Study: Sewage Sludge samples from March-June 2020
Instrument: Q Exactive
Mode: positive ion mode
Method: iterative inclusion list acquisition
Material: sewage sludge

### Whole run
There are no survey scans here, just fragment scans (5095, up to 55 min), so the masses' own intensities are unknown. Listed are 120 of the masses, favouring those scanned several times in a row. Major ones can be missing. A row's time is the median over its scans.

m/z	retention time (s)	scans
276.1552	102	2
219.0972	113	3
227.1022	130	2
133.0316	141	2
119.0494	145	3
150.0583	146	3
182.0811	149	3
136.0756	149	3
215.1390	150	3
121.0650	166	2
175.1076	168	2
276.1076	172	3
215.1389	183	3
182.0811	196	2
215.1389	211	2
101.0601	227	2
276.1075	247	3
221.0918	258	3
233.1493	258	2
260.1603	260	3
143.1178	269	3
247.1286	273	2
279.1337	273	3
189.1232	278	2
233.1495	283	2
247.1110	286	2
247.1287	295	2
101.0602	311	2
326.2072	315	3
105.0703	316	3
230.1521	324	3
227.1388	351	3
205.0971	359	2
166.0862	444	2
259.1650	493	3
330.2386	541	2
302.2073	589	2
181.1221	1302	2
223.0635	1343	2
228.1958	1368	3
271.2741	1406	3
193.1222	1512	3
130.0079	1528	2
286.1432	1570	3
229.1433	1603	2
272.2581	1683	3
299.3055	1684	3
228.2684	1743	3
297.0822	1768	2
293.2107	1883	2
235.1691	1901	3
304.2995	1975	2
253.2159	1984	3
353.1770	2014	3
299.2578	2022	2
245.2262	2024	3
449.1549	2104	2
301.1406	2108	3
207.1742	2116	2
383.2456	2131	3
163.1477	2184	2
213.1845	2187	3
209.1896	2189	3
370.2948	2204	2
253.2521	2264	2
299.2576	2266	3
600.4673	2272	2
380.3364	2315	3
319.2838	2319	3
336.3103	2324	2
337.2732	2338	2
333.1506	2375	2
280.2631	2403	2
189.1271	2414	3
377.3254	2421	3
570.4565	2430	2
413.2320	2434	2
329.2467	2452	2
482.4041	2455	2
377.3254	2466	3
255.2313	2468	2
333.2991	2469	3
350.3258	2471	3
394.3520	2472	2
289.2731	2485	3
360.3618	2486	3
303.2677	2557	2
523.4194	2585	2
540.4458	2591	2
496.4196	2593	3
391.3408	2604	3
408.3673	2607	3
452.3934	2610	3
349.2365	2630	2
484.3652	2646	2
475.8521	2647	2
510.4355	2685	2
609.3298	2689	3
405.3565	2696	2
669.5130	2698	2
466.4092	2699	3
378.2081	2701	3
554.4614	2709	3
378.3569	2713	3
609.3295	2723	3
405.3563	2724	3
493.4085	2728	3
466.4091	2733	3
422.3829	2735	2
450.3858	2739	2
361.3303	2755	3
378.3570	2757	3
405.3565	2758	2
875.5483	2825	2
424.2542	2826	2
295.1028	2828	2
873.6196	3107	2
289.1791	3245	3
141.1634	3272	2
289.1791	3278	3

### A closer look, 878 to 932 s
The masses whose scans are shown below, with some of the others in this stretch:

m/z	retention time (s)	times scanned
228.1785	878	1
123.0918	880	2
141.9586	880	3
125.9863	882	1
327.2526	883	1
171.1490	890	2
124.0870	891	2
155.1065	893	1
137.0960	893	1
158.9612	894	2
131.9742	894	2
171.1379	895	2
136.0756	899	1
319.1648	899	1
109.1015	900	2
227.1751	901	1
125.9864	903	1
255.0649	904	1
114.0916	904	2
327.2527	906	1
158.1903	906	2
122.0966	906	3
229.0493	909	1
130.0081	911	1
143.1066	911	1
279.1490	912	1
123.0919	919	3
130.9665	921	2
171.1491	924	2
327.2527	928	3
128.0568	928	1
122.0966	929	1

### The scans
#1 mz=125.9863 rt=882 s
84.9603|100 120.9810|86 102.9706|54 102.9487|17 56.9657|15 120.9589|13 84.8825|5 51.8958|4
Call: Reads as inorganic or metal-containing ion. Estimated probability 0.80.

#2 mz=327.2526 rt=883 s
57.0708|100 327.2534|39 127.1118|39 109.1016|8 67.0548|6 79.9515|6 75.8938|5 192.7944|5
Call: Tentative composition C19H35O4+.
Fragment ions:
- 57.0708: C4H9+
- 67.0548: C5H7+
- 109.1016: C8H13+
- 127.1118: C8H15O+
- 327.2534: C19H35O4+ (precursor)

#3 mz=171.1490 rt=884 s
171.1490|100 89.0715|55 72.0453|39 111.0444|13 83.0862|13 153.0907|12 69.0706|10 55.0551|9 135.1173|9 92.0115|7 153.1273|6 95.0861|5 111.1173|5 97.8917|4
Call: [M+H]+ of C9H18N2O; a weak lead is 3-Cyclohexyl-1,1-dimethylurea, CN(C)C(=O)NC1CCCCC1 or something close to it. Estimated probability 0.54.
Structure candidates for C9H18N2O [M+H]+, most likely first:
- 3-Cyclohexyl-1,1-dimethylurea, CN(C)C(=O)NC1CCCCC1, p=0.31
- not listed, p=0.69
Fragment ions:
- 55.0551: C4H7+
- 69.0706: C5H9+
- 72.0453: C3H6NO+
- 83.0862: C6H11+
- 89.0715: C3H9N2O+
- 95.0861: C7H11+
- 111.1173: C8H15+
- 171.1490: C9H19N2O+ (precursor)

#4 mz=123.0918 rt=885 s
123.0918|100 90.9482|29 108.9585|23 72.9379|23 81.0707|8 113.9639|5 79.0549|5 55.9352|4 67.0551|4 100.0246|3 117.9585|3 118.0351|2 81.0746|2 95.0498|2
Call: Tentative composition C7H11N2+. This spectrum alone may not be enough to confirm it.

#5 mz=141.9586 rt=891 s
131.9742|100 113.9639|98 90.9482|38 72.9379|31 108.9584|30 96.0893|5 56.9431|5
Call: Reads as inorganic or metal-containing ion. Estimated probability 0.80.

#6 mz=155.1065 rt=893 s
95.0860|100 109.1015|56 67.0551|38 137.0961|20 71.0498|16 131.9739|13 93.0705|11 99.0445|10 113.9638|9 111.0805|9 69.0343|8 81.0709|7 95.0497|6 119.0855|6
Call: C9H15O2+; most likely C9H14O2 as [M+H]+. No structure assigned. Estimated probability 0.79.
Structure candidates for C9H14O2 [M+H]+, most likely first:
- 5-pent-1-enyloxolan-2-one, CCCC=CC1CCC(=O)O1, p=0.21
- not listed, p=0.79
Fragment ions:
- 67.0551: C5H7+
- 69.0343: C4H5O+
- 71.0498: C4H7O+
- 81.0709: C6H9+
- 93.0705: C7H9+
- 95.0497: C6H7O+
- 95.0860: C7H11+
- 99.0445: C5H7O2+
- 109.1015: C8H13+
- 111.0805: C7H11O+
- 119.0855: C9H11+
- 137.0961: C9H13O+

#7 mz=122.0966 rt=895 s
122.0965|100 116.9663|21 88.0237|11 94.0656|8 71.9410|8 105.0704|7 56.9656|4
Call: Tentative composition C8H12N+. This scan alone may not settle the call.

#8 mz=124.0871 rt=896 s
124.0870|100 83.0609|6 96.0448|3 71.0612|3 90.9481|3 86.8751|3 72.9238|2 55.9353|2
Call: Tentative composition C6H10N3+. This scan alone may not settle the call.

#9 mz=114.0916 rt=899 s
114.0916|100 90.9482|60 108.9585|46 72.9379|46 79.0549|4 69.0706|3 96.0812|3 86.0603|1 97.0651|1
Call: Tentative composition C6H12NO+. May be an in-source fragment. Much of the strong signal is not assigned to this ion.

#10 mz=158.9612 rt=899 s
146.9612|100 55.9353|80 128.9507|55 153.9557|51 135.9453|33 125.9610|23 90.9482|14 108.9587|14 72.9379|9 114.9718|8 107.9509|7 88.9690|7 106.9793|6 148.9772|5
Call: Reads as inorganic or metal-containing ion. Estimated probability 0.80.

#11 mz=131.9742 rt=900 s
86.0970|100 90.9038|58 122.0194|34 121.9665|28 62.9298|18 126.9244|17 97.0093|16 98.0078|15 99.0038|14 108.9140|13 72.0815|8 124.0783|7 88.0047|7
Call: Reads as inorganic or metal-containing ion. This scan alone may not settle the call. Estimated probability 0.74.

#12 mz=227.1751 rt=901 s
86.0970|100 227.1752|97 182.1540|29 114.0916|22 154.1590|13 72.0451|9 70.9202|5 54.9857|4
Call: C12H23N2O2+; most likely C12H22N2O2 as [M+H]+. No structure assigned. Estimated probability 0.97.
Structure candidates for C12H22N2O2 [M+H]+, most likely first:
- Cyclo(L-leucyl-leucyl), CC(C)CC1NC(=O)C(CC(C)C)NC1=O, p=0.51
- Cyclo-(Leu-Ile), CCC(C)C1N=C(O)C(CC(C)C)N=C1O, p=0.04
- not listed, p=0.45
Fragment ions:
- 72.0451: C3H6NO+
- 86.0970: C5H12N+
- 114.0916: C6H12NO+
- 154.1590: C10H20N+
- 182.1540: C11H20NO+
- 227.1752: C12H23N2O2+ (precursor)

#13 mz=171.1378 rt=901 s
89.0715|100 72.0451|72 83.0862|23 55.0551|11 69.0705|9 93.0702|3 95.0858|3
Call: C10H19O2+; most likely C10H18O2 as [M+H]+. No structure assigned.

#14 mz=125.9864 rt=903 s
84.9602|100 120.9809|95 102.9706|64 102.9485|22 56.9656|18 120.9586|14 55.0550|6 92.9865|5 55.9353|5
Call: Reads as inorganic or metal-containing ion. Estimated probability 0.80.

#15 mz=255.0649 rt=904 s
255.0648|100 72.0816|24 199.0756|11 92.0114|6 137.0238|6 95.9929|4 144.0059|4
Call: Composition C15H11O4+; not identified further.

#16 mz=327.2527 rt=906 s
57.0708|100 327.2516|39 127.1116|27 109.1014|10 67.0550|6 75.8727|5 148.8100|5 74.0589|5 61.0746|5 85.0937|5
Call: Tentative composition C19H35O4+.
Fragment ions:
- 57.0708: C4H9+
- 67.0550: C5H7+
- 109.1014: C8H13+
- 127.1116: C8H15O+
- 327.2516: C19H35O4+ (precursor)

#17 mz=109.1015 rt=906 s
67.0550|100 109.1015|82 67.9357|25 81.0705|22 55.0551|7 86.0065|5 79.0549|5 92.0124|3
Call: Composition C8H13+; not identified further. Estimated probability 1.00.
Fragment ions:
- 55.0551: C4H7+
- 67.0550: C5H7+
- 79.0549: C6H7+
- 81.0705: C6H9+
- 109.1015: C8H13+ (precursor)

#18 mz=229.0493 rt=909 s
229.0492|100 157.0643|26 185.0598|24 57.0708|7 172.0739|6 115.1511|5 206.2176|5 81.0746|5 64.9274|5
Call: Composition C13H9O4+; not identified further. This scan alone may not settle the call. Estimated probability 0.98.
Structure candidates for C13H8O4 [M+H]+, most likely first:
- Urolithin, O=c1oc2cc(O)ccc2c2ccc(O)cc12, p=0.10
- not listed, p=0.90
Fragment ions:
- 157.0643: C11H9O+
- 185.0598: C12H9O2+
- 229.0492: C13H9O4+ (precursor)

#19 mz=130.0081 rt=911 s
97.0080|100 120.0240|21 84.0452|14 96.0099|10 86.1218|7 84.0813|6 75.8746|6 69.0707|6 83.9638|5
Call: Likely aluminium adduct ion: AlC3H5NO3+. Estimated probability 0.52.

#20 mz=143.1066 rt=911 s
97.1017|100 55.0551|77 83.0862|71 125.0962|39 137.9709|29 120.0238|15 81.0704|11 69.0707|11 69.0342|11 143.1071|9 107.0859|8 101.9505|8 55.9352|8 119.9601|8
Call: Tentatively gamma-Octanolactone, CCCCC1CCC(=O)O1 (C8H14O2, [M+H]+). Estimated probability 0.51. Likely class: Lactones.
Structure candidates for C8H14O2 [M+H]+, most likely first:
- gamma-Octanolactone, CCCCC1CCC(=O)O1, p=0.51
- CCCC1CCCC(=O)O1, p=0.17
- not listed, p=0.32
Fragment ions:
- 55.0551: C4H7+
- 69.0342: C4H5O+
- 69.0707: C5H9+
- 81.0704: C6H9+
- 83.0862: C6H11+
- 97.1017: C7H13+
- 107.0859: C8H11+
- 125.0962: C8H13O+
- 143.1071: C8H15O2+ (precursor)

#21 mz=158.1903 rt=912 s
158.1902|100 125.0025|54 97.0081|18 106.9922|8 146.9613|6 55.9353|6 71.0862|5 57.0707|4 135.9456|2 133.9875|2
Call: Tentative composition C10H24N+. This spectrum alone may not be enough to confirm it.

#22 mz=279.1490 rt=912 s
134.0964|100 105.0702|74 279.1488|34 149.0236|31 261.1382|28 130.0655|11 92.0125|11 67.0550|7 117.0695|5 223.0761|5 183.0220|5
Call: C18H19N2O+; most likely C18H18N2O as [M+H]+. No structure assigned. Estimated probability 0.98. Likely class: Indoles and derivatives.
Structure candidates for C18H18N2O [M+H]+, most likely first:
- 1-(1H-indol-3-yl)-2-(2-phenylethylamino)ethanone, O=C(CNCCc1ccccc1)c1c[nH]c2ccccc12, p=0.57
- not listed, p=0.43
Fragment ions:
- 67.0550: C5H7+
- 105.0702: C8H9+
- 117.0695: C9H9+
- 130.0655: C9H8N+
- 134.0964: C9H12N+
- 279.1488: C18H19N2O+ (precursor)

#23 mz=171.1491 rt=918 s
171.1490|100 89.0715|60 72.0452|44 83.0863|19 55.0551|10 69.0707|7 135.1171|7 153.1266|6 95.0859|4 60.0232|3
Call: C9H19N2O+; most likely C9H18N2O as [M+H]+. No structure assigned. Estimated probability 0.88.
Structure candidates for C9H18N2O [M+H]+, most likely first:
- 3-Cyclohexyl-1,1-dimethylurea, CN(C)C(=O)NC1CCCCC1, p=0.27
- not listed, p=0.73
Fragment ions:
- 55.0551: C4H7+
- 69.0707: C5H9+
- 72.0452: C3H6NO+
- 83.0863: C6H11+
- 89.0715: C3H9N2O+
- 95.0859: C7H11+
- 171.1490: C9H19N2O+ (precursor)

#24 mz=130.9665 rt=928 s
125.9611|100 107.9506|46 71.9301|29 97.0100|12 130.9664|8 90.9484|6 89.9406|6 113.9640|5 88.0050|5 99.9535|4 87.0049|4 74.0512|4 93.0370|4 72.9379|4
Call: Reads as inorganic or metal-containing ion. Estimated probability 0.80.

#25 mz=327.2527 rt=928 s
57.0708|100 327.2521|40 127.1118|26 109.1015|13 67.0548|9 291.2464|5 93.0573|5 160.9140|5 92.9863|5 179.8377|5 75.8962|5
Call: Tentative composition C19H35O4+.
Fragment ions:
- 57.0708: C4H9+
- 67.0548: C5H7+
- 109.1015: C8H13+
- 127.1118: C8H15O+
- 327.2521: C19H35O4+ (precursor)

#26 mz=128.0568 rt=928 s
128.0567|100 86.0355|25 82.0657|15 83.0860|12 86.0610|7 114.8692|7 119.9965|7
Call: Composition C3H6N5O+; not identified further. This scan alone may not settle the call.

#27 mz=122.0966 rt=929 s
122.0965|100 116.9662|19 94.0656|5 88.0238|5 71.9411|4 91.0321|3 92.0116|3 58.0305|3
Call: Tentative composition C8H12N+. This scan alone may not settle the call.

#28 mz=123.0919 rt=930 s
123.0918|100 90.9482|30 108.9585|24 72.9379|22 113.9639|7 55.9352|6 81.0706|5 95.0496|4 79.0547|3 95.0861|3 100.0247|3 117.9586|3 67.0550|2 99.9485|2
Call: Tentative composition C7H11N2+. This spectrum alone may not be enough to confirm it.

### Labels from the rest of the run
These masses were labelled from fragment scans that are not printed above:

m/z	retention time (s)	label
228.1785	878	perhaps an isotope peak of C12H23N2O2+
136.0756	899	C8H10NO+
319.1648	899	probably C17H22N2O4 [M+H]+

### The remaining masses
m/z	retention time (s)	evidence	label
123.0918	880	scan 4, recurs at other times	tentatively C7H11N2+ (perhaps background, or a peak's tail)
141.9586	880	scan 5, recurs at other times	probably an inorganic or metal-containing ion (perhaps background, or a peak's tail)
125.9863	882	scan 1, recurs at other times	probably an inorganic or metal-containing ion (perhaps background, or a peak's tail)
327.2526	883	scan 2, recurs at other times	tentatively C19H35O4+ (perhaps background, or a peak's tail)
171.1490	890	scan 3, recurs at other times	tentatively 3-Cyclohexyl-1,1-dimethylurea or an isomer, C9H18N2O [M+H]+ (perhaps background, or a peak's tail)
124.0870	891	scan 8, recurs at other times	tentatively C6H10N3+ (perhaps background, or a peak's tail)
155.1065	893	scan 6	probably C9H14O2 [M+H]+
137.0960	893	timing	probably [M+H-H2O]+ of the molecule that gives 155.1065 (C9H14O2)
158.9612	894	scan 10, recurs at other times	probably an inorganic or metal-containing ion (perhaps background, or a peak's tail)
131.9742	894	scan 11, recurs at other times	probably an inorganic or metal-containing ion (perhaps background, or a peak's tail)
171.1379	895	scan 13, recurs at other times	probably C10H18O2 [M+H]+ (perhaps background, or a peak's tail)
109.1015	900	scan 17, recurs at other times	C8H13+ (perhaps background, or a peak's tail)
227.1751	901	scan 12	probably C12H22N2O2 [M+H]+
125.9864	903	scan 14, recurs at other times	probably an inorganic or metal-containing ion (perhaps background, or a peak's tail)
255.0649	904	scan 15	probably C15H11O4+
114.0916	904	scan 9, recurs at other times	tentatively C6H12NO+ (the spectrum may be mixed) (perhaps background, or a peak's tail)
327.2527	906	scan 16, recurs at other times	tentatively C19H35O4+ (perhaps background, or a peak's tail)
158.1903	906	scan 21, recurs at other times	tentatively C10H24N+ (perhaps background, or a peak's tail)
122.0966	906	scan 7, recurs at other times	tentatively C8H12N+ (perhaps background, or a peak's tail)
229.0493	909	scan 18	probably C13H9O4+
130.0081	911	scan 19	probably an aluminium adduct ion
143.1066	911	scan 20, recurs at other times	tentatively gamma-Octanolactone, C8H14O2 [M+H]+ (perhaps background, or a peak's tail)
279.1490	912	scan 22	probably C18H18N2O [M+H]+
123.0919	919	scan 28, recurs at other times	tentatively C7H11N2+ (perhaps background, or a peak's tail)
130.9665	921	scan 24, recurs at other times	probably an inorganic or metal-containing ion (perhaps background, or a peak's tail)
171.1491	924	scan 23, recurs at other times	probably C9H18N2O [M+H]+ (perhaps background, or a peak's tail)
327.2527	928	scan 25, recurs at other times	tentatively C19H35O4+ (perhaps background, or a peak's tail)
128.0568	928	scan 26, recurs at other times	probably C3H6N5O+ (perhaps background, or a peak's tail)
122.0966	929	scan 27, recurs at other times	tentatively C8H12N+ (perhaps background, or a peak's tail)

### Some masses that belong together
- At 893 s, 2 masses probably come from one molecule, C9H14O2: 155.1065 [M+H]+ and 137.0960 [M+H-H2O]+.